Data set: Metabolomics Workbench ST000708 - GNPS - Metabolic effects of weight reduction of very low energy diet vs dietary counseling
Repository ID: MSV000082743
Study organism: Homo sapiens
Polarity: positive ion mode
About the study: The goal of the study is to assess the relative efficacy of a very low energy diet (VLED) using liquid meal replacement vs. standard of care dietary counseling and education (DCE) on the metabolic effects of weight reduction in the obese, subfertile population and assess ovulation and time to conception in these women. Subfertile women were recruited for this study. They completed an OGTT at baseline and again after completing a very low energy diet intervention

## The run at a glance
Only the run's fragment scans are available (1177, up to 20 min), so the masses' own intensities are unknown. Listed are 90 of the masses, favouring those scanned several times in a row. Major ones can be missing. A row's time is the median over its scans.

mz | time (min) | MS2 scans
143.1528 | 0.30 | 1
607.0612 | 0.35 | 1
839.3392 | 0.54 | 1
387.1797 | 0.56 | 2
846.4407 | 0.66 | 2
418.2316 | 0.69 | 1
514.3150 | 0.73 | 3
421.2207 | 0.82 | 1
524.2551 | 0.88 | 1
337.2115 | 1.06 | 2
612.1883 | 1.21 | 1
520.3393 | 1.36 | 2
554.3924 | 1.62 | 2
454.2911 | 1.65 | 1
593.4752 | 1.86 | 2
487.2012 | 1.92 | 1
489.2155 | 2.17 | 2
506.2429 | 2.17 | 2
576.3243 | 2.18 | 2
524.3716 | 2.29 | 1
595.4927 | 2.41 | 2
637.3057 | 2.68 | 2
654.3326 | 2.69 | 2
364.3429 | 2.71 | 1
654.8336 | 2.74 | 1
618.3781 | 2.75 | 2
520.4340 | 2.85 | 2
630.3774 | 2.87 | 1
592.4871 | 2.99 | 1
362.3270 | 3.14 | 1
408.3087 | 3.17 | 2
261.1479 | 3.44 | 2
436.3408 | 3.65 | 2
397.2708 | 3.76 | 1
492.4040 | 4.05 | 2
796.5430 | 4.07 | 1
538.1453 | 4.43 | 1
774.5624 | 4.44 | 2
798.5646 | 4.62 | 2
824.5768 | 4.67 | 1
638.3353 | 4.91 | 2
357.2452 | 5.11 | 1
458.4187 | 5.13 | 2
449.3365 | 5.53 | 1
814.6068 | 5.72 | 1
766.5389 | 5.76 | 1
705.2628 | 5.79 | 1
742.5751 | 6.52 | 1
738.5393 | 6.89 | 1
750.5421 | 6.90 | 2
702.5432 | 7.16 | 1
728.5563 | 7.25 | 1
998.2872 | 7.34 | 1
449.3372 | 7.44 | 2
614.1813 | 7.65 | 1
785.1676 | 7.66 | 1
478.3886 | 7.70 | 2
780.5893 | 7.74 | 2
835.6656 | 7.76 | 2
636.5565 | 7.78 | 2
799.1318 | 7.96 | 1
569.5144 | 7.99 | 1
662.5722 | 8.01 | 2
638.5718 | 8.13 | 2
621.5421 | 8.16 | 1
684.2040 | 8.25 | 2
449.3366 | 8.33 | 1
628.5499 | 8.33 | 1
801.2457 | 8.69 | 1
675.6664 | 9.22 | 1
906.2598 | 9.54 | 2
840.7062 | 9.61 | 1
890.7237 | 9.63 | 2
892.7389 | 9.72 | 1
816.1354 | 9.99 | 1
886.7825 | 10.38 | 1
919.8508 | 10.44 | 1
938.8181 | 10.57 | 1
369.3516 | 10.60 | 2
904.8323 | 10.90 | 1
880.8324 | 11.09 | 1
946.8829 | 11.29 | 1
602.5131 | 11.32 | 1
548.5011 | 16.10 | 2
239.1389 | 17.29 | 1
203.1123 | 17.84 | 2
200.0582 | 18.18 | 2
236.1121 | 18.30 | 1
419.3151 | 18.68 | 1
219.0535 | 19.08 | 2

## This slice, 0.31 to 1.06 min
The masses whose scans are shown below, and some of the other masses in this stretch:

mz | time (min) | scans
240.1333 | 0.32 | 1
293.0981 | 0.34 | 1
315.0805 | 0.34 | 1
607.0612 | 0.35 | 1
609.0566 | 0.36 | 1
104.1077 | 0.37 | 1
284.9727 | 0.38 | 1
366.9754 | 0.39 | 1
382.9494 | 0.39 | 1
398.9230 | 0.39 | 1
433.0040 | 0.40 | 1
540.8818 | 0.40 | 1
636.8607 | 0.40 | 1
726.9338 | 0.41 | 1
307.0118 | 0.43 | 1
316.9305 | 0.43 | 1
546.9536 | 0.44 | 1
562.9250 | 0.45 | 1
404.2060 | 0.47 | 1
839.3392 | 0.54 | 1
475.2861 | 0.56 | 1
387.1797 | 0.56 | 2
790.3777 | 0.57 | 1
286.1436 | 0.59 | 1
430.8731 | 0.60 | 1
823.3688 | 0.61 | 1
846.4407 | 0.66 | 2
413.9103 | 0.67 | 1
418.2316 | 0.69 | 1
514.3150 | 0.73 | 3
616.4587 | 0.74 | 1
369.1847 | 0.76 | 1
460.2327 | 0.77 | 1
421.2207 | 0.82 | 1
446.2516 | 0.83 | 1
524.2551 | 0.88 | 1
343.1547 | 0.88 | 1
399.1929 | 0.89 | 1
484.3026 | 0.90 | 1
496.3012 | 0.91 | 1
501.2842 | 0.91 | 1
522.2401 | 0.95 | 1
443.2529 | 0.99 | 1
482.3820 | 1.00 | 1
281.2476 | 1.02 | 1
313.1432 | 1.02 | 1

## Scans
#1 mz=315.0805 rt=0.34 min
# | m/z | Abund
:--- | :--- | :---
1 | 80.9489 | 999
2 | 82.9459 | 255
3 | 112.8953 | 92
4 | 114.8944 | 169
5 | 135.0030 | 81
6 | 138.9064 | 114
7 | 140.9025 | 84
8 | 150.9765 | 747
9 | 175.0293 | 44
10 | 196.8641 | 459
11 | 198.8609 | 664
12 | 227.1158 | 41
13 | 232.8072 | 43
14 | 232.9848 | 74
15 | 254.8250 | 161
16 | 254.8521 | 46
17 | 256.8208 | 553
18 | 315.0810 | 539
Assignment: Ion formula probably C10H16N2NaO8+. Another ion of the same compound would help confirm this. Much of the strong signal is not assigned to this ion.

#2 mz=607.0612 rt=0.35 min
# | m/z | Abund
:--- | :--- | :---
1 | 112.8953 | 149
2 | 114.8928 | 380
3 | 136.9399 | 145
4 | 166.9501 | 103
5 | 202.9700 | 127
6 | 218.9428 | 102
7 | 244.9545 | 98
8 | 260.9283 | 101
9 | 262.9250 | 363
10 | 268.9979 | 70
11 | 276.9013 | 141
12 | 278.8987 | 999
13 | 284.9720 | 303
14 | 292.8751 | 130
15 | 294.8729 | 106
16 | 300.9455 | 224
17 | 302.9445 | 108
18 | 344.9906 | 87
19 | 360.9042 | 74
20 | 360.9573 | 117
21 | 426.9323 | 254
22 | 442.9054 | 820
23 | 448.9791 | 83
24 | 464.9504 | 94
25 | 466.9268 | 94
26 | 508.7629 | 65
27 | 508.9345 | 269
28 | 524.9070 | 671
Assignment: Reads as inorganic or metal-containing ion.

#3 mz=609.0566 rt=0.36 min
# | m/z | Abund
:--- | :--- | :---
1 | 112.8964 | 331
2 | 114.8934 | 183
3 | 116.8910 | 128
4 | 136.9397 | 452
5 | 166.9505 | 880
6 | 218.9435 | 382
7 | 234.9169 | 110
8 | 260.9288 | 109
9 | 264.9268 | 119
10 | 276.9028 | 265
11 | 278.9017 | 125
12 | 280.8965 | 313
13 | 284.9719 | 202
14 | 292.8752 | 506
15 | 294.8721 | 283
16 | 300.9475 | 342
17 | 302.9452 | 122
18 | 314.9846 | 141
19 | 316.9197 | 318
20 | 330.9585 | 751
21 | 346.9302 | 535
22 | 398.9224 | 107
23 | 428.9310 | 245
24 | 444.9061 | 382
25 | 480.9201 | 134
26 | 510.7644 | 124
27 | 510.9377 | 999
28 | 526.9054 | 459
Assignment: Reads as inorganic or metal-containing ion.

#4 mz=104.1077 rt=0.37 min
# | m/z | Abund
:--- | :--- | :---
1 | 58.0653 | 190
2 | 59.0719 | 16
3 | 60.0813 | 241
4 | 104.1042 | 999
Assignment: Neutral losses: C2H6O to 58.0653. Small ions: 60.0813 C3H10N+, 58.0653 C3H8N+. Tentative formulas, best first: C5H14NO+, score 0.35. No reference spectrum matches.

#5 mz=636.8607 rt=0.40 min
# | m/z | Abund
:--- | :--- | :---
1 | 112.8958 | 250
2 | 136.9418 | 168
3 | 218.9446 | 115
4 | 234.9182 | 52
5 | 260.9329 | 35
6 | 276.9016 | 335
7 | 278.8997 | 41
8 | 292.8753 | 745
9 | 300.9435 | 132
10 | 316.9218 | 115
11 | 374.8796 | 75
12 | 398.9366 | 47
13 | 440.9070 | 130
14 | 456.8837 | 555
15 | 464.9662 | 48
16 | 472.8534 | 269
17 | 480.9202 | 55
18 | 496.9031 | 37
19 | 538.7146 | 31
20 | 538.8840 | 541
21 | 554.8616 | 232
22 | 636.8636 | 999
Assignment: Reads as inorganic or metal-containing ion.

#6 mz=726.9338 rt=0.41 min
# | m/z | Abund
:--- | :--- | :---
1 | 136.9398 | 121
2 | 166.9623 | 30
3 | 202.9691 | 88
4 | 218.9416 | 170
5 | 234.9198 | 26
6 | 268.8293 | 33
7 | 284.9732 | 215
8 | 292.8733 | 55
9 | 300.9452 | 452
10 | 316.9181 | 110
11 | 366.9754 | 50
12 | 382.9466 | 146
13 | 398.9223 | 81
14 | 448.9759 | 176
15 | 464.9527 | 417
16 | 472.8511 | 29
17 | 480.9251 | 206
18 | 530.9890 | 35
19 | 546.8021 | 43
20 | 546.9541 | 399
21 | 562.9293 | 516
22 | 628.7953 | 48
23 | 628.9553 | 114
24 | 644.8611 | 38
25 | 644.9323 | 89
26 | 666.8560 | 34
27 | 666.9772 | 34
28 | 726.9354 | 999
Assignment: Probably not a sample metabolite as such: salt cluster ion, C14H24O18PNa6K2+.

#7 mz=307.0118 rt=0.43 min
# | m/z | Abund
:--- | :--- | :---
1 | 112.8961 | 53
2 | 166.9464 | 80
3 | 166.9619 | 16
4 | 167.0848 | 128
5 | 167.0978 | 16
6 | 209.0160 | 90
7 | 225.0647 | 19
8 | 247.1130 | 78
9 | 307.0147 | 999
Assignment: Tentative formulas, best first: C14H12ClN2S2+, score 0.69. The first would be C14H11ClN2S2 as [M+H]+. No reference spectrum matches.

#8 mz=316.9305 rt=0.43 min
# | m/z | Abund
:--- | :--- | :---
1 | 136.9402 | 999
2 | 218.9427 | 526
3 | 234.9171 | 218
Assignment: Reads as inorganic or metal-containing ion.

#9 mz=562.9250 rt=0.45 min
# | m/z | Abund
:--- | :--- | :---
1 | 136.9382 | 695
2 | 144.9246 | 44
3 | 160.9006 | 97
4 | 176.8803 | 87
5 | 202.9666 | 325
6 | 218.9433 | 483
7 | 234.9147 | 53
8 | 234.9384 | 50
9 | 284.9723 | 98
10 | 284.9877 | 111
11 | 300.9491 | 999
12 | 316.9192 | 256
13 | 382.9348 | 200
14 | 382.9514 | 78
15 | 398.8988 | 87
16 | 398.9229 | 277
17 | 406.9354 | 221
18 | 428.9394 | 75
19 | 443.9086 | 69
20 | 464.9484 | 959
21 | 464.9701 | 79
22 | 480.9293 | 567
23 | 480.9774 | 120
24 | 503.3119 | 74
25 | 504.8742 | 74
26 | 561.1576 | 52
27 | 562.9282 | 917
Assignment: Reads as inorganic or metal-containing ion.

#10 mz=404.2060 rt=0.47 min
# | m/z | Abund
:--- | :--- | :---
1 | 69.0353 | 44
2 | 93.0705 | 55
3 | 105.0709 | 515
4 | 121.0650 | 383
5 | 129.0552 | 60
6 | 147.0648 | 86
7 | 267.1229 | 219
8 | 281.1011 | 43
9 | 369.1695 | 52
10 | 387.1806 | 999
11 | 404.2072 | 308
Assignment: Peaks explained: 387.1806 C22H27O6+, 267.1229 C14H19O5+, 121.0650 C8H9O+, 105.0709 C8H9+. C22H30NO6+; most likely C22H26O6 as [M+NH4]+. No structure assigned.
Ranked candidates for C22H26O6 [M+NH4]+:
- 0.47 Cc1ccc(C2OC3COC(c4ccc(C)cc4)OC3C(C(O)CO)O2)cc1
- 0.06 Cc1cccc(C2OC3COC(c4cccc(C)c4)OC3C(C(O)CO)O2)c1
- 0.05 Cc1ccccc1C1OC2COC(c3ccccc3C)OC2C(C(O)CO)O1
- 0.04 Cc1ccc(C2OCC(C3OC(c4ccc(C)cc4)OC3C(O)CO)O2)cc1
- 0.38 none of these

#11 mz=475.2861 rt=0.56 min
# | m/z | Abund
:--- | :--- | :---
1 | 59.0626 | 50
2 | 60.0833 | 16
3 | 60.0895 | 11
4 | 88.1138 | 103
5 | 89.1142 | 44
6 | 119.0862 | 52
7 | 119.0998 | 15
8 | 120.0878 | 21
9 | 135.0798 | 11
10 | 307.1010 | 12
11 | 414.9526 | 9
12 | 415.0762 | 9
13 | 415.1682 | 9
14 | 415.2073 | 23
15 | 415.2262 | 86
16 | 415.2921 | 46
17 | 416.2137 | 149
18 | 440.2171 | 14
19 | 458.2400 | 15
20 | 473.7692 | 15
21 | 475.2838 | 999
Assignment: Neutral losses: C3H9N to 416.2137. Small ions: 119.0862 C9H11+. No confident formula. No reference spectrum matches.

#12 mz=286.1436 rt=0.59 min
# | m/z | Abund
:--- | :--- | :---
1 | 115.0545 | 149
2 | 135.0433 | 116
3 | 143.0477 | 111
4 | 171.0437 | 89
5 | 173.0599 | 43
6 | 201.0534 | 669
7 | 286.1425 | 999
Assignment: Assigned product ions: 201.0534 C12H9O3+, 171.0437 C11H7O2+, 135.0433 C8H7O2+, 115.0545 C9H7+. [M+H]+, C17H19NO3, O=C(C=CC=Cc1ccc2c(c1)OCO2)N1CCCCC1, Piperine [level 2] Stereochemistry is not determined.

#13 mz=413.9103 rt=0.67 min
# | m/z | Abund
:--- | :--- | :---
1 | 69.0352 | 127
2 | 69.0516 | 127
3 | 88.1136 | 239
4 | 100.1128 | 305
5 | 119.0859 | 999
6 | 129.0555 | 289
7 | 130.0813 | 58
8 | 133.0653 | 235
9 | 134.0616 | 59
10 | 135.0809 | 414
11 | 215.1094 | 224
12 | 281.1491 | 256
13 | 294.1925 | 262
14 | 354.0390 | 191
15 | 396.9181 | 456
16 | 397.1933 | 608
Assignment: Small ions: 129.0555 C6H9O3+, 119.0859 C9H11+, 100.1128 C6H14N+. No confident formula. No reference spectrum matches.

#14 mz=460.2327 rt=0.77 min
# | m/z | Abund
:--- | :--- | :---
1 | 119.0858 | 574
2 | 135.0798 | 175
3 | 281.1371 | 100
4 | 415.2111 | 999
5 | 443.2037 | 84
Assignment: Neutral losses: CH3NO to 415.2111. Tentative formulas, best first: C25H34NO7+, score 0.69; C23H35NNaO7+, score 0.13. The first would be C25H30O7 as [M+NH4]+. Assuming C25H34NO7+: fragments: 415.2111 C24H31O6+, 135.0798 C9H11O+, 119.0858 C9H11+. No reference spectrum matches.

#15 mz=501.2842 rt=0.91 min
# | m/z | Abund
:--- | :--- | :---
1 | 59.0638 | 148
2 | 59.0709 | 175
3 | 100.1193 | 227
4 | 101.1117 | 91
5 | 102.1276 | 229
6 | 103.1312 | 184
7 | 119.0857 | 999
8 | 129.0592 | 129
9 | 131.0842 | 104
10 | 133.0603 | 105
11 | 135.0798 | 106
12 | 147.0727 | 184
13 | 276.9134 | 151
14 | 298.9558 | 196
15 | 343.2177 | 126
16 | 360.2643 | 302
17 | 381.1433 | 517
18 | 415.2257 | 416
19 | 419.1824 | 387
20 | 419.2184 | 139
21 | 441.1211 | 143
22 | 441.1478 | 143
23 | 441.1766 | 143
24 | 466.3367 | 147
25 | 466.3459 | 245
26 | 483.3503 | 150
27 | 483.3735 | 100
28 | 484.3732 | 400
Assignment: Fragments: 415.2257 C28H31O3+, 135.0798 C9H11O+, 119.0857 C9H11+. Ion formula probably C29H41O7+.

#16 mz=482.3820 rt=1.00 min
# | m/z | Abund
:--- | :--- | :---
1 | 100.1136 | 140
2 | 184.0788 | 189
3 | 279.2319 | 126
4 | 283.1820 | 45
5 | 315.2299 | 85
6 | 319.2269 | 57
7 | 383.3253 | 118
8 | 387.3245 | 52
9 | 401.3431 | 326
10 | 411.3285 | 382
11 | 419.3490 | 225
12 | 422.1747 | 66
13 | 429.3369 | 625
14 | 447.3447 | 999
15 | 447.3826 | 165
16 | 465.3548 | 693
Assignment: Neutral losses: NH3 to 465.3548, H2O + NH3 to 447.3447. Fragments: 465.3548 C28H49O5+, 447.3447 C28H47O4+, 429.3369 C28H45O3+. C28H52NO5+; most likely C28H48O5 as [M+NH4]+. No structure assigned.

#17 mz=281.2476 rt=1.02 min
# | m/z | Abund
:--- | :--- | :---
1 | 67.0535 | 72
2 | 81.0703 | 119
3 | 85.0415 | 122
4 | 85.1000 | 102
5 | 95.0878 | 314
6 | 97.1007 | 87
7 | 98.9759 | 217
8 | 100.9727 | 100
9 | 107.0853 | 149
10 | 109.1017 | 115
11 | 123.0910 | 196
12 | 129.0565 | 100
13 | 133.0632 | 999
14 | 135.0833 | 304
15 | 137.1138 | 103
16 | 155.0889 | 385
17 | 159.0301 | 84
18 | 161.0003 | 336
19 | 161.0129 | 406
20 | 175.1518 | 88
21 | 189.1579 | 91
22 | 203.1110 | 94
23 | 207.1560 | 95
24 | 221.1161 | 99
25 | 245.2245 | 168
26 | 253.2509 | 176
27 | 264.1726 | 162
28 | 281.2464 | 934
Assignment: Assigned ions: 253.2509 C17H33O+, 109.1017 C8H13+, 107.0853 C8H11+, 81.0703 C6H9+. Ion formula probably C18H33O2+. Much of the strong signal is not assigned to this ion.

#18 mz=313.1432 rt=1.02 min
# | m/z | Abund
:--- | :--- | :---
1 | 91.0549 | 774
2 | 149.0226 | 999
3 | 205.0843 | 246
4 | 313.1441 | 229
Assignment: Assigned ions: 149.0226 C8H5O3+, 91.0549 C7H7+. [M+H]+ of C19H20O4; probably Benzyl butyl phthalate, CCCCOC(=O)c1ccccc1C(=O)OCc1ccccc1 or a near isomer. Class: Benzene and substituted derivatives.
Ranked candidates for C19H20O4 [M+H]+:
- 0.45 Benzyl butyl phthalate, CCCCOC(=O)c1ccccc1C(=O)OCc1ccccc1
- 0.55 none of these

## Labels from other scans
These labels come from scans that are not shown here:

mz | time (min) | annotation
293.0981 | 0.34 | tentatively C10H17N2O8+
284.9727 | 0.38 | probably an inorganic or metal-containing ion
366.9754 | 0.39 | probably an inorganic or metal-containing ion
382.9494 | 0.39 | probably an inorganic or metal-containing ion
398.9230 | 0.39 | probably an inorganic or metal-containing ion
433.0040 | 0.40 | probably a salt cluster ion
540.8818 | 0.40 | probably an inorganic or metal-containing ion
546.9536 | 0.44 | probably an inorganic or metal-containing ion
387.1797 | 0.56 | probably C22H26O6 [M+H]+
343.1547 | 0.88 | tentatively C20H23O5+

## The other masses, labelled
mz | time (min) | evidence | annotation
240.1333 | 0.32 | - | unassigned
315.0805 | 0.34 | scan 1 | tentatively C10H16N2NaO8+ (the spectrum may be mixed)
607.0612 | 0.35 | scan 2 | probably an inorganic or metal-containing ion
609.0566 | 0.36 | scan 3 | probably an inorganic or metal-containing ion
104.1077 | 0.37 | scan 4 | unassigned
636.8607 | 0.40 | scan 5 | probably an inorganic or metal-containing ion
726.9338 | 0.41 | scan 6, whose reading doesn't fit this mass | unassigned
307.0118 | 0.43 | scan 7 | unassigned
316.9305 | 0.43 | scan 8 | probably an inorganic or metal-containing ion
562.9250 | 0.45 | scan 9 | probably an inorganic or metal-containing ion
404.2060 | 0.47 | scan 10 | probably C22H26O6 [M+NH4]+
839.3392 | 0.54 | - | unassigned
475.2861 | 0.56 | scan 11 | unassigned
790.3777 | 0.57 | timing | probably [2M+NH4]+ of the molecule that gives 387.1797 (C22H26O6)
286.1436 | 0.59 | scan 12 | putatively Piperine, C17H19NO3 [M+H]+
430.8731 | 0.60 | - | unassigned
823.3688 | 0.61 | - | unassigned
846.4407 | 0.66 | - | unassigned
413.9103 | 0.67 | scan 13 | unassigned
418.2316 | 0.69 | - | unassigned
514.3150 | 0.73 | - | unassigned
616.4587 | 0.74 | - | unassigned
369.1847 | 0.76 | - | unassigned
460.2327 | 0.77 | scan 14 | unassigned
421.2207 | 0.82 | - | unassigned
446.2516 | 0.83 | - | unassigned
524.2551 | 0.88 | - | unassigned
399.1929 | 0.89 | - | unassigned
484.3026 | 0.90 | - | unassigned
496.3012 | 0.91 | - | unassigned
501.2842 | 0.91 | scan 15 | tentatively C29H41O7+
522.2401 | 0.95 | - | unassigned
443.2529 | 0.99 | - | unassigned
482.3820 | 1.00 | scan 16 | probably C28H48O5 [M+NH4]+
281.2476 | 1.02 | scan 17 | tentatively C18H33O2+ (the spectrum may be mixed)
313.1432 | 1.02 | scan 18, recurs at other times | likely Benzyl butyl phthalate or an isomer, C19H20O4 [M+H]+, usually a lab contaminant (perhaps background, or a peak's tail)

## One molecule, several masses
- At 0.56 min, 2 masses probably come from one molecule, C22H26O6: 387.1797 [M+H]+ and 790.3777 [2M+NH4]+.